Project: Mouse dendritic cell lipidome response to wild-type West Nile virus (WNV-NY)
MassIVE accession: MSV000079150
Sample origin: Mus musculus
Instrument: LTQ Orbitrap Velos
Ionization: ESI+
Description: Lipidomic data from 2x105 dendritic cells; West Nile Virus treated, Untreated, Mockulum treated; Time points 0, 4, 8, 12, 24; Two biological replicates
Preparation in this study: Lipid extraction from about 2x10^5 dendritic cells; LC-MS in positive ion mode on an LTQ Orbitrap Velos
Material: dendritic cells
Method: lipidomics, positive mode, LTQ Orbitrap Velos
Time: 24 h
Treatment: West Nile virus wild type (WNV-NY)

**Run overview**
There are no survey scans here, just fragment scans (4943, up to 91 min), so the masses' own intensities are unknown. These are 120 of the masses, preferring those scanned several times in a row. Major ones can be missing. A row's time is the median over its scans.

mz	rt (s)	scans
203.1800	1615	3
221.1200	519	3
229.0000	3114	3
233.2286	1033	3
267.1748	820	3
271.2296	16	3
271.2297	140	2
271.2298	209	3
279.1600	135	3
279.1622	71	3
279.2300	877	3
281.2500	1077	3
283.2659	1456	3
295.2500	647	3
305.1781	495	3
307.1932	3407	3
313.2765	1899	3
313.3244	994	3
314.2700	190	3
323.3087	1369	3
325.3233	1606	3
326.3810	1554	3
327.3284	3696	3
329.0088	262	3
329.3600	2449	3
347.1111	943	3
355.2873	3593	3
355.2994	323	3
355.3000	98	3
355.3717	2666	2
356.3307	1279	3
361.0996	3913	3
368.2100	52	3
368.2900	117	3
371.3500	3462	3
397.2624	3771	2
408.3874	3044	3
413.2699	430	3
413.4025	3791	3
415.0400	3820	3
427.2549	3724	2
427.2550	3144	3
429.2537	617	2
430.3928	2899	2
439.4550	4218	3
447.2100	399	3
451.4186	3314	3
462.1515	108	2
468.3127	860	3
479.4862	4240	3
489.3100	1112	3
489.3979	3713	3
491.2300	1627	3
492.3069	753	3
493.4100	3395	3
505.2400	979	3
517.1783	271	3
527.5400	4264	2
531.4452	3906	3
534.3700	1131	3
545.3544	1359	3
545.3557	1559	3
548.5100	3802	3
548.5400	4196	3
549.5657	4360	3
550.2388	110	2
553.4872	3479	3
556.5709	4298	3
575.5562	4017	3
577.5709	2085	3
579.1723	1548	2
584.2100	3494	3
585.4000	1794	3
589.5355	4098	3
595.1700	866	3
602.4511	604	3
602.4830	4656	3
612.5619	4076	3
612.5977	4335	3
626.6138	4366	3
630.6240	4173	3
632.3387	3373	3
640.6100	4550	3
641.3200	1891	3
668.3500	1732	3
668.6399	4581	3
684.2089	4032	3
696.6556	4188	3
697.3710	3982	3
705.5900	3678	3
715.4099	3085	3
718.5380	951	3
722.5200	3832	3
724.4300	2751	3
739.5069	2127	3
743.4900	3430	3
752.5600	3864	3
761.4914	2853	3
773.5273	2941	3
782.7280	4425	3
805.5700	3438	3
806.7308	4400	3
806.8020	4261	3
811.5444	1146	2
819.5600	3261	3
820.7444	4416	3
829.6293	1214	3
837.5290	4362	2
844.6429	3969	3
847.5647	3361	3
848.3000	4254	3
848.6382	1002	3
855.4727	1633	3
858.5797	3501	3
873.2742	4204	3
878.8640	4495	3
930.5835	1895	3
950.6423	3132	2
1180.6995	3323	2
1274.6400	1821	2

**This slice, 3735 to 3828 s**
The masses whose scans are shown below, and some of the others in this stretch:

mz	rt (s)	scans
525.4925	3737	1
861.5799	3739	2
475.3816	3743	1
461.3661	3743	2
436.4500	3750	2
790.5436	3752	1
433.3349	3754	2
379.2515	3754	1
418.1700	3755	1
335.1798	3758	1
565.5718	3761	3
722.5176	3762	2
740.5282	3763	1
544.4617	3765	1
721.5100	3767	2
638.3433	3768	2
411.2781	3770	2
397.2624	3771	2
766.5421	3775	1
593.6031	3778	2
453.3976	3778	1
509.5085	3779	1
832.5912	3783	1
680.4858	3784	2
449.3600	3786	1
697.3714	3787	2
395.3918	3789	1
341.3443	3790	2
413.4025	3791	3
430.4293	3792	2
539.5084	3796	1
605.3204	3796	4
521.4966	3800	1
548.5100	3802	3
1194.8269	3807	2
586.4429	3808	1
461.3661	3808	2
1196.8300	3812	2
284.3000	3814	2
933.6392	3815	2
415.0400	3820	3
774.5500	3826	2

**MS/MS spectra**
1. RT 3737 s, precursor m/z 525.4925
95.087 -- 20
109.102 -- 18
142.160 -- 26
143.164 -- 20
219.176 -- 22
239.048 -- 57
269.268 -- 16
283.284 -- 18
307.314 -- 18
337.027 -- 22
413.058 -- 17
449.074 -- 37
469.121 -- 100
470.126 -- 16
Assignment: Fragments with one fitting formula: 142.160 C9H20N+, 109.102 C8H13+, 95.087 C7H11+.

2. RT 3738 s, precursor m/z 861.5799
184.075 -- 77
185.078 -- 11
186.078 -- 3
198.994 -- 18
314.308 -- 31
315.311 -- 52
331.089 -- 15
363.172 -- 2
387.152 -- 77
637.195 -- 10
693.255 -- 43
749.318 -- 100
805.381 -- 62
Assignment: Ion formula probably C48H82N2O9P+.

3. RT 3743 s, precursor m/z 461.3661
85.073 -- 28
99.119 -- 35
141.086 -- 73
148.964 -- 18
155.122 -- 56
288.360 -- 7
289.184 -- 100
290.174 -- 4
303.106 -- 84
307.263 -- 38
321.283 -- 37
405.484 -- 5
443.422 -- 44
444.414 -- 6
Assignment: Ion formula probably C29H49O4+. Some main peaks are unassigned, so the spectrum may be mixed.

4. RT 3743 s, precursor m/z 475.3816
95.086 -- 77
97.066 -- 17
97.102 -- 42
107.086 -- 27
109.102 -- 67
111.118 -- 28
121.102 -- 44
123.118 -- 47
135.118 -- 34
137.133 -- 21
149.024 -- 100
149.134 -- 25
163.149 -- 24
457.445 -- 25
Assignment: C30H51O4+; most likely C30H50O4 as [M+H]+. No structure assigned.
Assigned peaks: 95.086 = C7H11+; 97.066 = C6H9O+; 97.102 = C7H13+; 107.086 = C8H11+; 109.102 = C8H13+; 111.118 = C8H15+; 121.102 = C9H13+; 123.118 = C9H15+; 135.118 = C10H15+; 137.133 = C10H17+; 149.024 = C8H5O3+; 149.134 = C11H17+; 163.149 = C12H19+

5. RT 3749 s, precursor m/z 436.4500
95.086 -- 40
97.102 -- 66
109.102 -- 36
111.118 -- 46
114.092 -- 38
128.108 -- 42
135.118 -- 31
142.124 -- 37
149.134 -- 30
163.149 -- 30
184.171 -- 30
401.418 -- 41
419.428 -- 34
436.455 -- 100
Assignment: Fragments with one fitting formula: 163.149 C12H19+, 149.134 C11H17+, 142.124 C8H16NO+, 135.118 C10H15+, 128.108 C7H14NO+, 114.092 C6H12NO+, 111.118 C8H15+, 109.102 C8H13+, 97.102 C7H13+, 95.086 C7H11+.

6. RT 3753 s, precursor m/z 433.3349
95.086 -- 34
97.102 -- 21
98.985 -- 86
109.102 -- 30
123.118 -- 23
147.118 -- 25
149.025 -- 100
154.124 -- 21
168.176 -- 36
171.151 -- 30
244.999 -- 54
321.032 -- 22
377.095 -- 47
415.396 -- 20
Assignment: Ion formula probably C27H45O4+.

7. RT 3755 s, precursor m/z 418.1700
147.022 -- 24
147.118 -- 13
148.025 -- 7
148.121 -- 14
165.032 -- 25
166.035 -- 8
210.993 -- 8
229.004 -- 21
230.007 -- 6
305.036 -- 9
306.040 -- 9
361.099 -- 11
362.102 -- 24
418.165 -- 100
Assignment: Fragments with one fitting formula: 147.118 C11H15+.

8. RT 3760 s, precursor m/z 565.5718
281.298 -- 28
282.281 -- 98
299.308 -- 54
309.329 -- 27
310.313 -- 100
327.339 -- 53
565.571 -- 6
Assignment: Likely N-[2-(hexadecanoylamino)ethyl]octadecanamide, CCCCCCCCCCCCCCCCCC(=O)NCCNC(=O)CCCCCCCCCCCCCCC or a close isomer (C36H72N2O2, [M+H]+). Likely class: Fatty Acyls.
Assigned peaks: 281.298 = C18H37N2+; 282.281 = C18H36NO+; 299.308 = C18H39N2O+; 309.329 = C20H41N2+; 310.313 = C20H40NO+; 327.339 = C20H43N2O+; 565.571 = C36H73N2O2+ (precursor)

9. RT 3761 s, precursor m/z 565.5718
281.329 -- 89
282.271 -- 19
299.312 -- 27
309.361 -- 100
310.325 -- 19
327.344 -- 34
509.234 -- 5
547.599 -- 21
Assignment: Ion formula C36H73N2O2+; adduct and structure open. A better scan would help confirm this. Some main peaks are unassigned, so the spectrum may be mixed.

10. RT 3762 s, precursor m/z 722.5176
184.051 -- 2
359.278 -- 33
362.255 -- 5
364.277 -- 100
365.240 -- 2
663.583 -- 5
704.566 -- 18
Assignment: Ion formula C41H73NO7P+; adduct and structure open. Likely class: Glycerophospholipids. A better scan would help confirm this.

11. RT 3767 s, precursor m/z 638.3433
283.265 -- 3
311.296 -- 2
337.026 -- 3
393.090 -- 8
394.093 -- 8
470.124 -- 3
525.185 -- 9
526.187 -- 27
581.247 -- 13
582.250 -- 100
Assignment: Ion formula probably C33H54NO7P2+. Another ion of the same compound would help confirm this. Some main peaks are unassigned, so the spectrum may be mixed.

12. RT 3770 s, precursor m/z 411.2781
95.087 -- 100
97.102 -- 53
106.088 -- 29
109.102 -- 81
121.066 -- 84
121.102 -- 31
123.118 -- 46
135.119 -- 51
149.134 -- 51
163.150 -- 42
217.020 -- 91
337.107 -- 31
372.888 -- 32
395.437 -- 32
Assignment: Ion formula probably C23H39O6+.
Assigned peaks: 95.087 = C7H11+; 97.102 = C7H13+; 109.102 = C8H13+; 121.066 = C8H9O+; 121.102 = C9H13+; 123.118 = C9H15+; 135.119 = C10H15+; 149.134 = C11H17+; 163.150 = C12H19+

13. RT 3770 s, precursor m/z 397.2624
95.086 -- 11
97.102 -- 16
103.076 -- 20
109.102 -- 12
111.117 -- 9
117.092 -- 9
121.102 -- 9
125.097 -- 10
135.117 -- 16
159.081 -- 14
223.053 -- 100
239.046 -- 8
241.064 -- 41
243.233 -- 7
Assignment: Fragments with one fitting formula: 135.117 C10H15+, 125.097 C8H13O+, 121.102 C9H13+, 117.092 C6H13O2+, 111.117 C8H15+, 109.102 C8H13+, 103.076 C5H11O2+, 97.102 C7H13+, 95.086 C7H11+.

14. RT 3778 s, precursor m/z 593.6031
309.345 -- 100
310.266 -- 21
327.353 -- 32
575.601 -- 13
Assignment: Ion formula probably C38H77N2O2+. Some main peaks are unassigned, so the spectrum may be mixed.

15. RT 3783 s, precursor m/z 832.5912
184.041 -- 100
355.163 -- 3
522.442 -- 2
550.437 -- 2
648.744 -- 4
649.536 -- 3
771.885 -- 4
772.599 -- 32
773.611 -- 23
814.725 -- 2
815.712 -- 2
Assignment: Ion formula probably C48H83NO8P+.
Assigned peaks: 184.041 = C11H6NO2+

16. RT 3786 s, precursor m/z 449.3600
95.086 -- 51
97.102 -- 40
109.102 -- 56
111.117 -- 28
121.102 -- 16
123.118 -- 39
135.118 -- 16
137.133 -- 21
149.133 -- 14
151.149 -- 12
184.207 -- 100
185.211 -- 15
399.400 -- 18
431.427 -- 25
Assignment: Fragments with one fitting formula: 151.149 C11H19+, 149.133 C11H17+, 137.133 C10H17+, 135.118 C10H15+, 123.118 C9H15+, 121.102 C9H13+, 111.117 C8H15+, 109.102 C8H13+, 97.102 C7H13+, 95.086 C7H11+. Ranked ion formulas (unconfirmed): C27H49N2OS+ 0.19.

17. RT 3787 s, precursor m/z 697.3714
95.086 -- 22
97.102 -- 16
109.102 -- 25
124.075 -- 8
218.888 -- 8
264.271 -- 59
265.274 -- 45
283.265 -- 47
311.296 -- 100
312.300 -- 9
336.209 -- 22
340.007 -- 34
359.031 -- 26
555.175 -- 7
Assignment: Fragments with one fitting formula: 109.102 C8H13+, 97.102 C7H13+, 95.086 C7H11+.

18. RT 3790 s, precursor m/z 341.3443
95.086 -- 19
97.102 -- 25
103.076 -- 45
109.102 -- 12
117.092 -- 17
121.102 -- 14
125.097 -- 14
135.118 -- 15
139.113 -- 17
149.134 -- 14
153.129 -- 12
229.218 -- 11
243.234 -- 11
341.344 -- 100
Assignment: Ion formula C22H45O2+; adduct and structure open. Likely class: Fatty Acyls.
Assigned peaks: 95.086 = C7H11+; 97.102 = C7H13+; 103.076 = C5H11O2+; 109.102 = C8H13+; 117.092 = C6H13O2+; 121.102 = C9H13+; 125.097 = C8H13O+; 135.118 = C10H15+; 139.113 = C9H15O+; 149.134 = C11H17+; 153.129 = C10H17O+; 229.218 = C14H29O2+ (C8H16 lost); 243.234 = C15H31O2+ (C7H14 lost); 341.344 = C22H45O2+ (precursor)

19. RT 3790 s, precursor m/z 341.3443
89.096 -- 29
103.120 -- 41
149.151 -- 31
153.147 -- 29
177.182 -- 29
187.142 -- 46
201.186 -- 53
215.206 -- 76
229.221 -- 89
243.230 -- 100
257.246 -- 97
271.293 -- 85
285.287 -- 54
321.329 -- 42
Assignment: Ion formula probably C22H45O2+. Some main peaks are unassigned, so the spectrum may be mixed.

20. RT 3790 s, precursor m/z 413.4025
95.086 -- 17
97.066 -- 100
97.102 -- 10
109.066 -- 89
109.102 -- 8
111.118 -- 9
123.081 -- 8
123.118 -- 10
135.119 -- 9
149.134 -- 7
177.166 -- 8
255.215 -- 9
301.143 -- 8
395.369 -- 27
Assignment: C26H53O3+; most likely C26H52O3 as [M+H]+. No structure assigned.
Assigned peaks: 95.086 = C7H11+; 97.066 = C6H9O+; 97.102 = C7H13+; 109.066 = C7H9O+; 109.102 = C8H13+; 111.118 = C8H15+; 123.081 = C8H11O+; 123.118 = C9H15+; 149.134 = C11H17+

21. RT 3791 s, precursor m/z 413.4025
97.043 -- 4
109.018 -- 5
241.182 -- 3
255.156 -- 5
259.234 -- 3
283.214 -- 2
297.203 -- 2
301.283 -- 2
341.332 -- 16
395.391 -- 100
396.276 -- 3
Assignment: Ion formula probably C26H53O3+.
Assigned peaks: 395.391 = C26H51O2+ (H2O lost)

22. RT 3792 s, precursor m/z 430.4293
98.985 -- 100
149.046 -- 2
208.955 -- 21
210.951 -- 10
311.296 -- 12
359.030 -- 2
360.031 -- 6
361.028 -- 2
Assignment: Ion formula probably C26H56NO3+. Another ion of the same compound would help confirm this. Some main peaks are unassigned, so the spectrum may be mixed.

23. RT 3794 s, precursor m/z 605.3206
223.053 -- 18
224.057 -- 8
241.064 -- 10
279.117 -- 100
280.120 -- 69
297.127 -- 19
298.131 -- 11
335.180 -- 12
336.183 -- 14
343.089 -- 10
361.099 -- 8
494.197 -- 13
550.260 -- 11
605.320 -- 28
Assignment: Likely Bis (2,4-di-tert-butylphenyl) pentaerythritol diphosphite, CC(C)(C)c1ccc(OP2OCC3(CO2)COP(Oc2ccc(C(C)(C)C)cc2C(C)(C)C)OC3)c(C(C)(C)C)c1 or a close isomer (C33H50O6P2, [M+H]+).

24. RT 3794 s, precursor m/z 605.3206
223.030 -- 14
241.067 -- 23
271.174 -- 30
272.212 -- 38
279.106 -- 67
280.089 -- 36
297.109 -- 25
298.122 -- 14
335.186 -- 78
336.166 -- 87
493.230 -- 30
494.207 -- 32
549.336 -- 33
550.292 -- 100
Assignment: Ion formula C33H51O6P2+; adduct and structure open. A better scan would help confirm this.

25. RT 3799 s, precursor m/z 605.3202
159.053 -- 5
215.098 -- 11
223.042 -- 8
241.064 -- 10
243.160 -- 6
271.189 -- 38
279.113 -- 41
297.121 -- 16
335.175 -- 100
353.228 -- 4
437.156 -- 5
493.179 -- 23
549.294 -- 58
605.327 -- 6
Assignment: Ion formula C33H51O6P2+; adduct and structure open. A better scan would help confirm this.

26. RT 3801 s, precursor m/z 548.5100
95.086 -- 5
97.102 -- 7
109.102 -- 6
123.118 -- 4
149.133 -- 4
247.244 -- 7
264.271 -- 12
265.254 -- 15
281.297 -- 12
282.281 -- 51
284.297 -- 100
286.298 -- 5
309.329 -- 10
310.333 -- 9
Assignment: Fragments with one fitting formula: 109.102 C8H13+, 97.102 C7H13+. Ranked ion formulas (unconfirmed): C35H66NO3+ 0.34.

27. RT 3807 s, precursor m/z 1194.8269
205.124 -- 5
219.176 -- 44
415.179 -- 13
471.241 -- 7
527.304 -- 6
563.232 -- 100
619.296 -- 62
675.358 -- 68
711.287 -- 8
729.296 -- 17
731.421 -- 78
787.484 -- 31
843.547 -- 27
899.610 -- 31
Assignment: Ion formula probably C73H112NO12+.
Assigned peaks: 205.124 = C13H17O2+; 219.176 = C15H23O+; 415.179 = C23H27O7+; 471.241 = C27H35O7+; 675.358 = C40H51O9+; 729.296 = C41H45O12+; 731.421 = C44H59O9+; 787.484 = C48H67O9+; 843.547 = C52H75O9+; 899.610 = C56H83O9+

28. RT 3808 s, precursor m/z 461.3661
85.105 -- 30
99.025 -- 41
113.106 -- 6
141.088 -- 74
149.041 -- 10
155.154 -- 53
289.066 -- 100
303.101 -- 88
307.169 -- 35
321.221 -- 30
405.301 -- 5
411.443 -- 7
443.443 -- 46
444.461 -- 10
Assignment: Ion formula C29H49O4+; adduct and structure open. A better scan would help confirm this. Some main peaks are unassigned, so the spectrum may be mixed.

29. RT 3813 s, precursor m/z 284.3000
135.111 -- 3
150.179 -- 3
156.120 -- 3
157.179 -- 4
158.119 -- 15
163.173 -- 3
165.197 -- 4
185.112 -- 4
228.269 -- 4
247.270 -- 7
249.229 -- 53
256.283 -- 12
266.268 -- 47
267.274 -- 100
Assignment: Neutral losses: NH3 to 267.274.

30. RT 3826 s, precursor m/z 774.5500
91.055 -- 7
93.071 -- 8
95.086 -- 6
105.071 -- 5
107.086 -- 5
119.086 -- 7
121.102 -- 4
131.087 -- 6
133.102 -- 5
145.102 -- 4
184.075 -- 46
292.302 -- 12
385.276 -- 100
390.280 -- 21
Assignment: Ion formula C45H77NO7P+; adduct and structure open. Likely class: Glycerophospholipids.
Assigned peaks: 91.055 = C7H7+; 93.071 = C7H9+; 95.086 = C7H11+; 105.071 = C8H9+; 107.086 = C8H11+; 119.086 = C9H11+; 121.102 = C9H13+; 131.087 = C10H11+; 133.102 = C10H13+; 184.075 = C5H15NO4P+; 292.302 = C20H38N+; 385.276 = C25H37O3+; 390.280 = C20H41NO4P+

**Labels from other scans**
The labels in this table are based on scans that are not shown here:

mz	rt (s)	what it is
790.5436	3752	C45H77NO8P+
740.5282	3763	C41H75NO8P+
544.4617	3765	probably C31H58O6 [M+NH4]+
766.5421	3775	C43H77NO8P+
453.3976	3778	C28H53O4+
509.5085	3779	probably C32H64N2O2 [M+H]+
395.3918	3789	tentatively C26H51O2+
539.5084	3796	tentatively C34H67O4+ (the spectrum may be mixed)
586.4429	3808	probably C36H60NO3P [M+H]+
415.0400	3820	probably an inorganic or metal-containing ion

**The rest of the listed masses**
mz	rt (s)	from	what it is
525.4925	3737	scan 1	not assigned
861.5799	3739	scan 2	tentatively C48H82N2O9P+
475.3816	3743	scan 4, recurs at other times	probably C30H50O4 [M+H]+ (perhaps background, or a peak's tail)
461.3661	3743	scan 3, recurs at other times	tentatively C29H49O4+ (the spectrum may be mixed) (perhaps background, or a peak's tail)
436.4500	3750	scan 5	not assigned
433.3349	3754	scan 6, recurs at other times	tentatively C27H45O4+ (perhaps background, or a peak's tail)
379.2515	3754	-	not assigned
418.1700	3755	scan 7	not assigned
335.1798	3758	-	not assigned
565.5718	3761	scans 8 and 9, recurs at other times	likely N-[2-(hexadecanoylamino)ethyl]octadecanamide or an isomer, C36H72N2O2 [M+H]+, usually a lab contaminant (perhaps background, or a peak's tail)
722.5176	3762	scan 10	probably C41H73NO7P+
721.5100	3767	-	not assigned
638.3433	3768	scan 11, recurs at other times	tentatively C33H54NO7P2+ (the spectrum may be mixed) (perhaps background, or a peak's tail)
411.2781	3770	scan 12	tentatively C23H39O6+
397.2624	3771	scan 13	not assigned
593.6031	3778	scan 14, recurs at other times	tentatively C38H77N2O2+ (the spectrum may be mixed) (perhaps background, or a peak's tail)
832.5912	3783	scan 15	tentatively C48H83NO8P+
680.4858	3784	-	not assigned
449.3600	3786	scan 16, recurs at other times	not assigned (perhaps background, or a peak's tail)
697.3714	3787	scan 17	not assigned
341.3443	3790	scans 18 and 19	C22H45O2+
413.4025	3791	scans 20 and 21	probably C26H52O3 [M+H]+
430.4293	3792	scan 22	tentatively C26H56NO3+ (the spectrum may be mixed)
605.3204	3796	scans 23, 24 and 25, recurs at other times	likely Bis (2,4-di-tert-butylphenyl) pentaerythritol diphosphite or an isomer, C33H50O6P2 [M+H]+, usually a lab contaminant (perhaps background, or a peak's tail)
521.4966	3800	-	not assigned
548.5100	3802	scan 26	not assigned
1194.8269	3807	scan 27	tentatively C73H112NO12+
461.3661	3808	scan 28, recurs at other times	probably C29H49O4+ (the spectrum may be mixed) (perhaps background, or a peak's tail)
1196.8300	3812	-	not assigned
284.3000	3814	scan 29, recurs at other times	not assigned (perhaps background, or a peak's tail)
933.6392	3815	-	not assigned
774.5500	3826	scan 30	C45H77NO7P+